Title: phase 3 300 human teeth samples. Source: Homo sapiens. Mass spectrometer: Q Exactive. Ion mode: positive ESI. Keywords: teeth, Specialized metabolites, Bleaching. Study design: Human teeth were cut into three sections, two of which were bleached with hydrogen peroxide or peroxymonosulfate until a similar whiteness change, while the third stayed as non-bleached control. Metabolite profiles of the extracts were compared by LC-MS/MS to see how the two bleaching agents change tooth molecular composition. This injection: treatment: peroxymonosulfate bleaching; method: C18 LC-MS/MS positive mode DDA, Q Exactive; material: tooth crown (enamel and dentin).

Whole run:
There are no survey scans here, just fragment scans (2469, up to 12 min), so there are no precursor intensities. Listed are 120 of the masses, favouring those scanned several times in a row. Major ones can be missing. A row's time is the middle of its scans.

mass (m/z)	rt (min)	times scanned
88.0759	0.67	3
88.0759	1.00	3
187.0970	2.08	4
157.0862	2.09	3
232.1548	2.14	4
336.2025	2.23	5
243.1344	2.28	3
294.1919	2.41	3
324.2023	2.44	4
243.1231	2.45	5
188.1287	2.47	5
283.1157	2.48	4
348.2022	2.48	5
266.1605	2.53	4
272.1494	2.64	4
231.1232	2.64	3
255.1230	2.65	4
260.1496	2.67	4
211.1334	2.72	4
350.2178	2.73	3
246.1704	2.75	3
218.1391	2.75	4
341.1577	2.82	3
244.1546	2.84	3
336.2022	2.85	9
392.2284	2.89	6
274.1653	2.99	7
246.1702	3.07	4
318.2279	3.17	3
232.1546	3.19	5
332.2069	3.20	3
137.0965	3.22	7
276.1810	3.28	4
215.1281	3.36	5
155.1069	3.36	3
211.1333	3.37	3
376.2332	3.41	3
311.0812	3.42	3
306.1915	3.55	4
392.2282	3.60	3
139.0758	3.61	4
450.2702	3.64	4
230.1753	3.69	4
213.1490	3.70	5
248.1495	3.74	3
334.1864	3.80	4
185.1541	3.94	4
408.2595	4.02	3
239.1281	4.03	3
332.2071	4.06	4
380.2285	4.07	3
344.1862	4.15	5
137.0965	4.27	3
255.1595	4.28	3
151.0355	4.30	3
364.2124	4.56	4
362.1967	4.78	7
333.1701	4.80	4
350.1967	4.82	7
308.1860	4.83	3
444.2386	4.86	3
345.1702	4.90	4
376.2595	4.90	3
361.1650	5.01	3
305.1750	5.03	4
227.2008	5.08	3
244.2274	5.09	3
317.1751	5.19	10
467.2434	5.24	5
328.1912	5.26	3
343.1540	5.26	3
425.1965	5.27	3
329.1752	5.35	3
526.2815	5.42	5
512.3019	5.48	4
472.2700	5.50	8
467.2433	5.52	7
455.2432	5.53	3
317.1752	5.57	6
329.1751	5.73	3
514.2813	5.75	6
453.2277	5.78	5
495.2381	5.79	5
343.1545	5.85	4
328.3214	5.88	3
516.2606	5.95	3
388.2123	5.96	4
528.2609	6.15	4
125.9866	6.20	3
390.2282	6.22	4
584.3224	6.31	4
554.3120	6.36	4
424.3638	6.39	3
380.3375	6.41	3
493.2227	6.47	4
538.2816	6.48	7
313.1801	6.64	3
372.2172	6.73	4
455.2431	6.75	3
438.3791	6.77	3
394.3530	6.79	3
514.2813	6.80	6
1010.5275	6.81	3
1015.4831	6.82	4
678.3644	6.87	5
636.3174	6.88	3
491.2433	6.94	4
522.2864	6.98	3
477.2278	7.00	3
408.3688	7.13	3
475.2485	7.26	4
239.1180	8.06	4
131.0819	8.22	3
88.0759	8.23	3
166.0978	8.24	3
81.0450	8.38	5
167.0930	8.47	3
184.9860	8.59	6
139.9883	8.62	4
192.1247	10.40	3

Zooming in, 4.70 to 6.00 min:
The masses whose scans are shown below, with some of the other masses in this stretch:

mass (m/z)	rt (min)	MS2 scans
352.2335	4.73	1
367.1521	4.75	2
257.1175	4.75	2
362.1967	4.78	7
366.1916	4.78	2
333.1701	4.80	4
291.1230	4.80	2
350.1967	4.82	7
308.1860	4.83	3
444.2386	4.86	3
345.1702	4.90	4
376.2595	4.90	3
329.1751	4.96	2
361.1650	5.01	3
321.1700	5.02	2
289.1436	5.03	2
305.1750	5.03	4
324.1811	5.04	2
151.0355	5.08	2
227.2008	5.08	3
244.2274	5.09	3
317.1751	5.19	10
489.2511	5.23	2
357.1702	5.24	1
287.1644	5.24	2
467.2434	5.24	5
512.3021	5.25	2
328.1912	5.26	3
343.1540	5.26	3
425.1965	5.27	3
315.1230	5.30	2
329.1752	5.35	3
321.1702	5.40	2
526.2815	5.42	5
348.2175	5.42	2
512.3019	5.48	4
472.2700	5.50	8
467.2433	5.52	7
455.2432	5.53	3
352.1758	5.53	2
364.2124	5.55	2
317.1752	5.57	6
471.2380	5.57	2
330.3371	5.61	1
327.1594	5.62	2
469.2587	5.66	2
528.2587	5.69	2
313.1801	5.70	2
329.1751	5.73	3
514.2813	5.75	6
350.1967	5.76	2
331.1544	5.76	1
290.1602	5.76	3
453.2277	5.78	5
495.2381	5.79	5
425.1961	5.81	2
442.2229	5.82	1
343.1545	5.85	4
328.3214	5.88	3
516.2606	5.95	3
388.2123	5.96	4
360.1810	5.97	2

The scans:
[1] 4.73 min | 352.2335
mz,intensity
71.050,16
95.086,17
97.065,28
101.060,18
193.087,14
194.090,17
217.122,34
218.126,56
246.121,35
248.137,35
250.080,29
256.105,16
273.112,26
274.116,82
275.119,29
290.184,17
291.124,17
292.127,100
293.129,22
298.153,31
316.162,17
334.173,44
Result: Ion formula probably C16H34NO7+. The call may need more than this one scan. Some main peaks are unassigned, so the spectrum may be mixed.

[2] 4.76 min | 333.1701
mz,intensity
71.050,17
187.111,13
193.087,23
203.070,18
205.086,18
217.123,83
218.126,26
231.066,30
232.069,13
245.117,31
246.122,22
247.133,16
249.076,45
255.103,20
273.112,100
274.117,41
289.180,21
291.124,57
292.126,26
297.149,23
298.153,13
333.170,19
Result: The ion is C19H25O5+.
Annotated peaks:
  333.170 C19H25O5+ precursor
  297.149 C19H21O3+ loss of 2 H2O
  291.124 C16H19O5+ loss of C3H6
  289.180 C18H25O3+ loss of CO2
  273.112 C16H17O4+ loss of C3H8O
  255.103 C16H15O3+
  249.076 C13H13O5+ loss of C6H12
  247.133 C15H19O3+ loss of C4H6O2
  245.117 C15H17O3+ loss of C4H8O2
  231.066 C13H11O4+
  217.123 C14H17O2+
  205.086 C12H13O3+
  203.070 C12H11O3+
  193.087 C11H13O3+
  187.111 C13H15O+
  71.050 C4H7O+

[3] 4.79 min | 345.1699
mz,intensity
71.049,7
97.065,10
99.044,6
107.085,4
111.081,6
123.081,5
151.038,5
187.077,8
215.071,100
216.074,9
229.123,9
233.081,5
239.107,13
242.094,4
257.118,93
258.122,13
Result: Likely formula C20H24O5 ([M+H]+, ion C20H25O5+).
Structure candidates for C20H24O5 [M+H]+, most likely first:
  CC(C)=CCC(OC(=O)C(C)C)c1coc(-c2cc(O)ccc2O)c1, p=20%
  none of these, p=80%
Annotated peaks:
  257.118 C16H17O3+ loss of C4H8O2
  239.107 C16H15O2+
  233.081 C13H13O4+
  229.123 C15H17O2+
  215.071 C13H11O3+
  151.038 C8H7O3+
  111.081 C7H11O+
  107.085 C8H11+
  99.044 C5H7O2+
  97.065 C6H9O+
  71.049 C4H7O+

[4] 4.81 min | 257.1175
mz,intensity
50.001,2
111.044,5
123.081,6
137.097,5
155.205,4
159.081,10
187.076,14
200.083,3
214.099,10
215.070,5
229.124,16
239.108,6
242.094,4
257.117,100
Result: The ion is C16H17O3+.
Annotated peaks:
  257.117 C16H17O3+ precursor
  242.094 C15H14O3+•
  239.108 C16H15O2+ loss of H2O
  229.124 C15H17O2+ loss of CO
  214.099 C14H14O2+•
  200.083 C13H12O2+•
  187.076 C12H11O2+ loss of C4H6O
  159.081 C11H11O+ loss of C5H6O2
  137.097 C9H13O+
  111.044 C6H7O2+

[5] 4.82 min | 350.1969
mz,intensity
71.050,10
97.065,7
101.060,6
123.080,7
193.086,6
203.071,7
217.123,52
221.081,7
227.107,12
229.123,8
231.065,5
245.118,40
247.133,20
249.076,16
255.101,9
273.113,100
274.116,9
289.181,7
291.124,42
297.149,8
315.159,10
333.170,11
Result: The ion is C19H28NO5+.
Annotated peaks:
  333.170 C19H25O5+ loss of NH3
  315.159 C19H23O4+ loss of H2O + NH3
  297.149 C19H21O3+ loss of 2 H2O + NH3
  291.124 C16H19O5+ loss of C3H9N
  289.181 C18H25O3+ loss of CH3NO2
  273.113 C16H17O4+
  255.101 C16H15O3+
  249.076 C13H13O5+
  247.133 C15H19O3+
  245.118 C15H17O3+
  229.123 C15H17O2+
  221.081 C12H13O4+
  217.123 C14H17O2+
  203.071 C12H11O3+
  193.086 C11H13O3+
  101.060 C5H9O2+
  97.065 C6H9O+
  71.050 C4H7O+

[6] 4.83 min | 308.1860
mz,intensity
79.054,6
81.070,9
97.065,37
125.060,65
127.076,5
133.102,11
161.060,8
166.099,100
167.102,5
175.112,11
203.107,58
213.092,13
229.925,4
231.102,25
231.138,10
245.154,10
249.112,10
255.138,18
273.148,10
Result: The ion is C17H26NO4+.
Annotated peaks:
  255.138 C17H19O2+ loss of 2 H2O + NH3
  249.112 C14H17O4+ loss of C3H9N
  245.154 C16H21O2+ loss of CH5NO2
  231.138 C15H19O2+ loss of C2H7NO2
  231.102 C14H15O3+
  213.092 C14H13O2+
  203.107 C13H15O2+
  175.112 C12H15O+
  166.099 C10H14O2+•
  161.060 C10H9O2+
  133.102 C10H13+
  127.076 C7H11O2+
  125.060 C7H9O2+
  97.065 C6H9O+
  81.070 C6H9+
  79.054 C6H7+

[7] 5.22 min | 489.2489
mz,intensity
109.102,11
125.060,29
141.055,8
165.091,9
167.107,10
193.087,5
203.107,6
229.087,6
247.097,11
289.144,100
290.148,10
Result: Formula candidates: C27H37O8+ 0.90. Under C27H37O8+: assigned product ions: 289.144 C17H21O4+, 247.097 C14H15O4+, 229.087 C14H13O3+, 203.107 C13H15O2+, 193.087 C11H13O3+, 167.107 C10H15O2+, 165.091 C10H13O2+, 141.055 C7H9O3+, 125.060 C7H9O2+, 109.102 C8H13+.

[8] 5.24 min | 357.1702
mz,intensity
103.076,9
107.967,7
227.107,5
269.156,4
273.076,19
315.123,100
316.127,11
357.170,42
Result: Ion formula probably C21H25O5+.
Annotated peaks:
  357.170 C21H25O5+ precursor
  315.123 C18H19O5+ loss of C3H6
  227.107 C15H15O2+
  103.076 C5H11O2+

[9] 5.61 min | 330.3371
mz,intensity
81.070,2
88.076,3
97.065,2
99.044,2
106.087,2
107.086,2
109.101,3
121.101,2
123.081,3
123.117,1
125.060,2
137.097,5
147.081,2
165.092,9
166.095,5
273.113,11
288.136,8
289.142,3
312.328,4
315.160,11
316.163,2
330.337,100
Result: Ion formula probably C20H44NO2+.

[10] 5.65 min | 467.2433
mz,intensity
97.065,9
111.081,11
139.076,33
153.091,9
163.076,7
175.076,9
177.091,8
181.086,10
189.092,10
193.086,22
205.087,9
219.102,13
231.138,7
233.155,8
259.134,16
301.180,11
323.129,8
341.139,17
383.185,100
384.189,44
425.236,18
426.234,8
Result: Likely formula C28H34O6 ([M+H]+, ion C28H35O6+). A better scan would help confirm this.
Annotated peaks:
  383.185 C23H27O5+ loss of C5H8O
  341.139 C20H21O5+
  323.129 C20H19O4+
  301.180 C19H25O3+
  259.134 C16H19O3+
  233.155 C15H21O2+
  231.138 C15H19O2+
  219.102 C13H15O3+
  205.087 C12H13O3+
  193.086 C11H13O3+
  189.092 C12H13O2+
  181.086 C10H13O3+
  177.091 C11H13O2+
  175.076 C11H11O2+
  163.076 C10H11O2+
  153.091 C9H13O2+
  139.076 C8H11O2+
  111.081 C7H11O+
  97.065 C6H9O+

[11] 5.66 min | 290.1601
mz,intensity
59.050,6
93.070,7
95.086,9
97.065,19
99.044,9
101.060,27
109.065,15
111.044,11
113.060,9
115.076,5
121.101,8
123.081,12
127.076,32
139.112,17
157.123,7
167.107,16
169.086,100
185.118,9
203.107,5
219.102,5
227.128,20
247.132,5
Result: Likely formula C13H20O6 ([M+NH4]+, ion C13H24NO6+).
Structure candidates for C13H20O6 [M+NH4]+, most likely first:
  6,8-dioxotridecanedioic acid, O=C(O)CCCCC(=O)CC(=O)CCCCC(=O)O, p=5%
  CCC1CC(=O)OC(C)CC(=O)OC(C)CC(=O)O1, p=3%
  CC(C)(CC(=O)CC(=O)CC(C)(C)C(=O)O)C(=O)O (in silico), p=3%
  none of these, p=89%
Annotated peaks:
  227.128 C12H19O4+ loss of CH5NO2
  219.102 C13H15O3+
  185.118 C10H17O3+
  169.086 C9H13O3+
  167.107 C10H15O2+
  157.123 C9H17O2+
  139.112 C9H15O+
  127.076 C7H11O2+
  121.101 C9H13+
  115.076 C6H11O2+
  113.060 C6H9O2+
  111.044 C6H7O2+
  109.065 C7H9O+
  101.060 C5H9O2+
  99.044 C5H7O2+
  97.065 C6H9O+
  95.086 C7H11+
  93.070 C7H9+
  59.050 C3H7O+

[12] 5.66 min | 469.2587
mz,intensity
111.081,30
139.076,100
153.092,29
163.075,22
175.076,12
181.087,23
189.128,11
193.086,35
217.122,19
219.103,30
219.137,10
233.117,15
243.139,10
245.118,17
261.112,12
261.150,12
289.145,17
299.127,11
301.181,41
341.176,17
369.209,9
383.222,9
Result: Likely formula C28H36O6 ([M+H]+, ion C28H37O6+). A better scan would help confirm this.
Annotated peaks:
  383.222 C24H31O4+ loss of C4H6O2
  341.176 C21H25O4+
  301.181 C19H25O3+
  289.145 C17H21O4+
  261.150 C16H21O3+
  261.112 C15H17O4+
  245.118 C15H17O3+
  243.139 C16H19O2+
  233.117 C14H17O3+
  219.103 C13H15O3+
  217.122 C14H17O2+
  193.086 C11H13O3+
  189.128 C13H17O+
  181.087 C10H13O3+
  175.076 C11H11O2+
  163.075 C10H11O2+
  153.092 C9H13O2+
  139.076 C8H11O2+
  111.081 C7H11O+

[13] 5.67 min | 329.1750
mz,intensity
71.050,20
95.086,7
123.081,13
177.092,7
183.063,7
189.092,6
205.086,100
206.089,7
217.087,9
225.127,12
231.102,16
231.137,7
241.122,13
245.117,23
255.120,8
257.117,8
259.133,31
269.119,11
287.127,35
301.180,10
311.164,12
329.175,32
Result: Likely formula C20H24O4 ([M+H]+, ion C20H25O4+).
Annotated peaks:
  329.175 C20H25O4+ precursor
  311.164 C20H23O3+ loss of H2O
  301.180 C19H25O3+ loss of CO
  269.119 C17H17O3+ loss of C3H8O
  259.133 C16H19O3+ loss of C4H6O
  245.117 C15H17O3+ loss of C5H8O
  241.122 C16H17O2+ loss of C4H8O2
  231.102 C14H15O3+ loss of C6H10O
  225.127 C16H17O+
  217.087 C13H13O3+
  205.086 C12H13O3+
  189.092 C12H13O2+
  177.092 C11H13O2+
  95.086 C7H11+
  71.050 C4H7O+

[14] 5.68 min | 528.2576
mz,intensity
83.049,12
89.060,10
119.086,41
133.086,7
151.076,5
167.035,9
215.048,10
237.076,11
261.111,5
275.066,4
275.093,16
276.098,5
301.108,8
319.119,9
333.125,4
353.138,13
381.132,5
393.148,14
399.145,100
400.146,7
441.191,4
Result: By mass alone: 133.086 C6H13O3+, 119.086 C9H11+, 89.060 C4H9O2+, 83.049 C5H7O+.

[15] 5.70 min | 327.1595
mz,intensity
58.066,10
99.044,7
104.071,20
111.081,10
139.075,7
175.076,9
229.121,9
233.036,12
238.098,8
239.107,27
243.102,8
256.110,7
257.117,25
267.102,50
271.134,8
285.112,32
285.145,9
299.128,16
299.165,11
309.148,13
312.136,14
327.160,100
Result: Likely formula C20H22O4 ([M+H]+, ion C20H23O4+).
Structure candidates for C20H22O4 [M+H]+, most likely first:
  Uncinatone, CC1=C(C)C2=CC(=O)c3c(O)c4c(c(O)c3C2(C)CC1)OC(C)C4, p=11%
  CC(C)c1ccc2c(c1O)C(=O)CC1C3=C(CCC21C)COC3=O, p=6%
  5,5-Diisopropyl-2,2'-dimethylbiphenyl-3,3',4,4'-tetrone, CC1=C(C2=C(C)C(=O)C(=O)C(C(C)C)=C2)C=C(C(C)C)C(=O)C1=O, p=4%
  CC(C)c1cc2c(c(O)c1O)C=C1C=CC(=O)C(C)(C)C1CC2=O, p=3%
  none of these, p=76%
Annotated peaks:
  327.160 C20H23O4+ precursor
  312.136 C19H20O4+•
  299.165 C19H23O3+ loss of CO
  299.128 C18H19O4+ loss of C2H4
  285.112 C17H17O4+ loss of C3H6
  271.134 C17H19O3+ loss of C3H4O
  267.102 C17H15O3+ loss of C3H8O
  257.117 C16H17O3+ loss of C4H6O
  256.110 C16H16O3+•
  243.102 C15H15O3+ loss of C5H8O
  239.107 C16H15O2+ loss of C4H8O2
  175.076 C11H11O2+
  139.075 C8H11O2+
  111.081 C7H11O+
  99.044 C5H7O2+

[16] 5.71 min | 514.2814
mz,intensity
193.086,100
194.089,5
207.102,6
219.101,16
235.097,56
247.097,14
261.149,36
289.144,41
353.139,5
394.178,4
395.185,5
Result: Ion formula probably C29H40NO7+.
Annotated peaks:
  353.139 C21H21O5+
  289.144 C17H21O4+
  261.149 C16H21O3+
  247.097 C14H15O4+
  235.097 C13H15O4+
  207.102 C12H15O3+
  193.086 C11H13O3+

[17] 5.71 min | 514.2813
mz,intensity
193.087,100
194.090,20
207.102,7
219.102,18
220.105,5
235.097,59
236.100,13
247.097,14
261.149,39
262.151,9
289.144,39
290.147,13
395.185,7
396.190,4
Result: Ion formula probably C29H40NO7+.
Annotated peaks:
  289.144 C17H21O4+
  261.149 C16H21O3+
  247.097 C14H15O4+
  235.097 C13H15O4+
  219.102 C13H15O3+
  207.102 C12H15O3+
  193.087 C11H13O3+

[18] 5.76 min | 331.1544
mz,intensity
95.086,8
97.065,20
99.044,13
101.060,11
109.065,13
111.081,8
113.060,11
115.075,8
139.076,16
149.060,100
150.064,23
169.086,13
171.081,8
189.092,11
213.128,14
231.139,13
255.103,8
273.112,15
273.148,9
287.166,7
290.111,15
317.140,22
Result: Ion formula probably C19H23O5+.
Annotated peaks:
  317.140 C18H21O5+ loss of CH2
  287.166 C18H23O3+ loss of CO2
  273.112 C16H17O4+ loss of C3H6O
  255.103 C16H15O3+ loss of C3H8O2
  231.139 C15H19O2+
  213.128 C15H17O+
  189.092 C12H13O2+
  171.081 C12H11O+
  169.086 C9H13O3+
  149.060 C9H9O2+
  139.076 C8H11O2+
  115.075 C6H11O2+
  113.060 C6H9O2+
  111.081 C7H11O+
  109.065 C7H9O+
  101.060 C5H9O2+
  99.044 C5H7O2+
  97.065 C6H9O+
  95.086 C7H11+

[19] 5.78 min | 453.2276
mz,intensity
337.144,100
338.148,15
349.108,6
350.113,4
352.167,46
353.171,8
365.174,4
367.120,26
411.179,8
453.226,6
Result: Likely formula C27H32O6 ([M+H]+, ion C27H33O6+).
Annotated peaks:
  453.226 C27H33O6+ precursor
  367.120 C21H19O6+ loss of C6H14
  352.167 C22H24O4+•
  337.144 C21H21O4+

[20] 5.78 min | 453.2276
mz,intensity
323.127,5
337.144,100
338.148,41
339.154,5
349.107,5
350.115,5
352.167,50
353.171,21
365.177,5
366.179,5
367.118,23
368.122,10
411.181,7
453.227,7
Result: Likely formula C27H32O6 ([M+H]+, ion C27H33O6+).
Annotated peaks:
  453.227 C27H33O6+ precursor
  411.181 C24H27O6+ loss of C3H6
  367.118 C21H19O6+ loss of C6H14
  365.177 C23H25O4+ loss of C4H8O2
  352.167 C22H24O4+•
  337.144 C21H21O4+

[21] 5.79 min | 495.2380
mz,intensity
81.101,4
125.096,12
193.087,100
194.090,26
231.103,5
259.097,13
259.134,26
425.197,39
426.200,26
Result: Formula candidates: C21H39N2O9S+ 0.13. By mass alone: 125.096 C8H13O+.

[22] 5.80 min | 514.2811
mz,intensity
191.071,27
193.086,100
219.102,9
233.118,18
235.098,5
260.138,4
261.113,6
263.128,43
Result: Formula candidates: C29H40NO7+ 0.79. Under C29H40NO7+: fragment formulas: 263.128 C15H19O4+, 261.113 C15H17O4+, 235.098 C13H15O4+, 233.118 C14H17O3+, 219.102 C13H15O3+, 193.086 C11H13O3+, 191.071 C11H11O3+.

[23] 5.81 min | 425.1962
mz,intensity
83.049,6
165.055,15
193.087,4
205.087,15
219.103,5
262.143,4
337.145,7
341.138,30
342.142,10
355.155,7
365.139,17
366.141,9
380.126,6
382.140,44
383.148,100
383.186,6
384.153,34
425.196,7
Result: Ion formula probably C25H29O6+.

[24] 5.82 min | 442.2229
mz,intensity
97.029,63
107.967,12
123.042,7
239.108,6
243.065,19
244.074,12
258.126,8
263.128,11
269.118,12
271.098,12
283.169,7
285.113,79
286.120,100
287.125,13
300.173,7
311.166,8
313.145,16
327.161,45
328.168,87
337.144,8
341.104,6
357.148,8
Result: Likely formula C25H28O6 ([M+NH4]+, ion C25H32NO6+).
Annotated peaks:
  341.104 C19H17O6+
  337.144 C21H21O4+
  328.168 C20H24O4+•
  327.161 C20H23O4+
  313.145 C19H21O4+
  311.166 C20H23O3+
  286.120 C17H18O4+•
  285.113 C17H17O4+
  283.169 C19H23O2+
  271.098 C16H15O4+
  269.118 C17H17O3+
  263.128 C15H19O4+
  244.074 C14H12O4+•
  243.065 C14H11O4+
  97.029 C5H5O2+

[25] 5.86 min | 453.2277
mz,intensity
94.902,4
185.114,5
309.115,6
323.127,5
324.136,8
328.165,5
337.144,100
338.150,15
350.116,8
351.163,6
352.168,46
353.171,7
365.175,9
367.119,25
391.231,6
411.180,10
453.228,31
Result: Likely formula C27H32O6 ([M+H]+, ion C27H33O6+).
Annotated peaks:
  453.228 C27H33O6+ precursor
  411.180 C24H27O6+ loss of C3H6
  367.119 C21H19O6+ loss of C6H14
  365.175 C23H25O4+ loss of C4H8O2
  352.168 C22H24O4+•
  337.144 C21H21O4+

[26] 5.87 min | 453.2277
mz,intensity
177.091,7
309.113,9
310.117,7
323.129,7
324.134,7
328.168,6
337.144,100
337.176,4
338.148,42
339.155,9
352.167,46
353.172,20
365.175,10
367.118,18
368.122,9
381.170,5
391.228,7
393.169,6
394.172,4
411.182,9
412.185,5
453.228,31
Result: Likely formula C27H32O6 ([M+H]+, ion C27H33O6+).
Annotated peaks:
  453.228 C27H33O6+ precursor
  411.182 C24H27O6+ loss of C3H6
  391.228 C26H31O3+ loss of CH2O3
  381.170 C23H25O5+ loss of C4H8O
  367.118 C21H19O6+ loss of C6H14
  365.175 C23H25O4+ loss of C4H8O2
  352.167 C22H24O4+•
  337.144 C21H21O4+
  323.129 C20H19O4+
  309.113 C19H17O4+
  177.091 C11H13O2+

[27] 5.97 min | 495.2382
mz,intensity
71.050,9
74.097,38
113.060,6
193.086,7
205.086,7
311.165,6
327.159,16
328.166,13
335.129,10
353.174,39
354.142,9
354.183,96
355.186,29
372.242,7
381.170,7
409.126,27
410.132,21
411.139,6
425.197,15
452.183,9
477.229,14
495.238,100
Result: Precursor loses H2O to 477.229. By mass alone: 113.060 C6H9O2+, 74.097 C4H12N+, 71.050 C4H7O+.

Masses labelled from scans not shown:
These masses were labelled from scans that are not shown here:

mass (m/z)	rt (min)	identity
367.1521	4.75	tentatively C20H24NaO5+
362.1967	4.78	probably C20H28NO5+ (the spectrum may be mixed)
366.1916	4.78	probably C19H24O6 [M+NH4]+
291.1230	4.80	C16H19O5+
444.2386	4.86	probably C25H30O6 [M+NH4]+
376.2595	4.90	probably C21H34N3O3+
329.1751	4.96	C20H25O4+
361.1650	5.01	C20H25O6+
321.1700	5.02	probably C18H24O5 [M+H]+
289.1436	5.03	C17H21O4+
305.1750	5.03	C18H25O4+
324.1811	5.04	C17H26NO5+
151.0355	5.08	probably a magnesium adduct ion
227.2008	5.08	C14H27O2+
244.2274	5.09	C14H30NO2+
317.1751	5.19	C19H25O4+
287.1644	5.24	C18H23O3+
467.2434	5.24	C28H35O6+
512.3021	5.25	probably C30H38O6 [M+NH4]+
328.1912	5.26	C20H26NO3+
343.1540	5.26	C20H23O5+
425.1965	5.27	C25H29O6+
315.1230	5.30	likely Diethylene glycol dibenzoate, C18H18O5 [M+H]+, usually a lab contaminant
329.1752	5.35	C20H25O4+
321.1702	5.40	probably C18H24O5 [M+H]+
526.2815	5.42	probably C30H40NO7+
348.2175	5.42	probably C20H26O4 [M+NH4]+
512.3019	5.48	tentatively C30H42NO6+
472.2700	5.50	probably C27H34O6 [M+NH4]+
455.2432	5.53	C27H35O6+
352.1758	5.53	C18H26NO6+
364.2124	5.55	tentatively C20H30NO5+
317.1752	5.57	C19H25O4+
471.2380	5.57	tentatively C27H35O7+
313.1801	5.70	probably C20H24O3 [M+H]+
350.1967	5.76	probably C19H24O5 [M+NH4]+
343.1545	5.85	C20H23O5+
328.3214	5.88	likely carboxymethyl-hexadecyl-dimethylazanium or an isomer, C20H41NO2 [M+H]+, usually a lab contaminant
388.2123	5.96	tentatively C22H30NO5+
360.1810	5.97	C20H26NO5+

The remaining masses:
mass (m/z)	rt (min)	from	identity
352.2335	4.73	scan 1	tentatively C16H34NO7+ (the spectrum may be mixed)
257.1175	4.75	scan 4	C16H17O3+
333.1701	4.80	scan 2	C19H25O5+
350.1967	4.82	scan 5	C19H28NO5+
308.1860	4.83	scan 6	C17H26NO4+
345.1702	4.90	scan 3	probably C20H24O5 [M+H]+
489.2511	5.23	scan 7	not assigned
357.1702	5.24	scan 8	tentatively C21H25O5+
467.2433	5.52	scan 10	probably C28H34O6 [M+H]+
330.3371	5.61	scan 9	tentatively C20H44NO2+
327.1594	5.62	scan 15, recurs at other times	probably C20H22O4 [M+H]+ (perhaps background, or a peak's tail)
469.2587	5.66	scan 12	probably C28H36O6 [M+H]+
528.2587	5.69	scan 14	not assigned
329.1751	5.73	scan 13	probably C20H24O4 [M+H]+
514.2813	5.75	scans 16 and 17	tentatively C29H40NO7+
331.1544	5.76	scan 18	tentatively C19H23O5+
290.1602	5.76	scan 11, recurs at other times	probably C13H20O6 [M+NH4]+ (perhaps background, or a peak's tail)
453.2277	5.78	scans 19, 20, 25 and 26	probably C27H32O6 [M+H]+
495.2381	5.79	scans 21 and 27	not assigned
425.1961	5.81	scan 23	tentatively C25H29O6+
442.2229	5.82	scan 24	probably C25H28O6 [M+NH4]+
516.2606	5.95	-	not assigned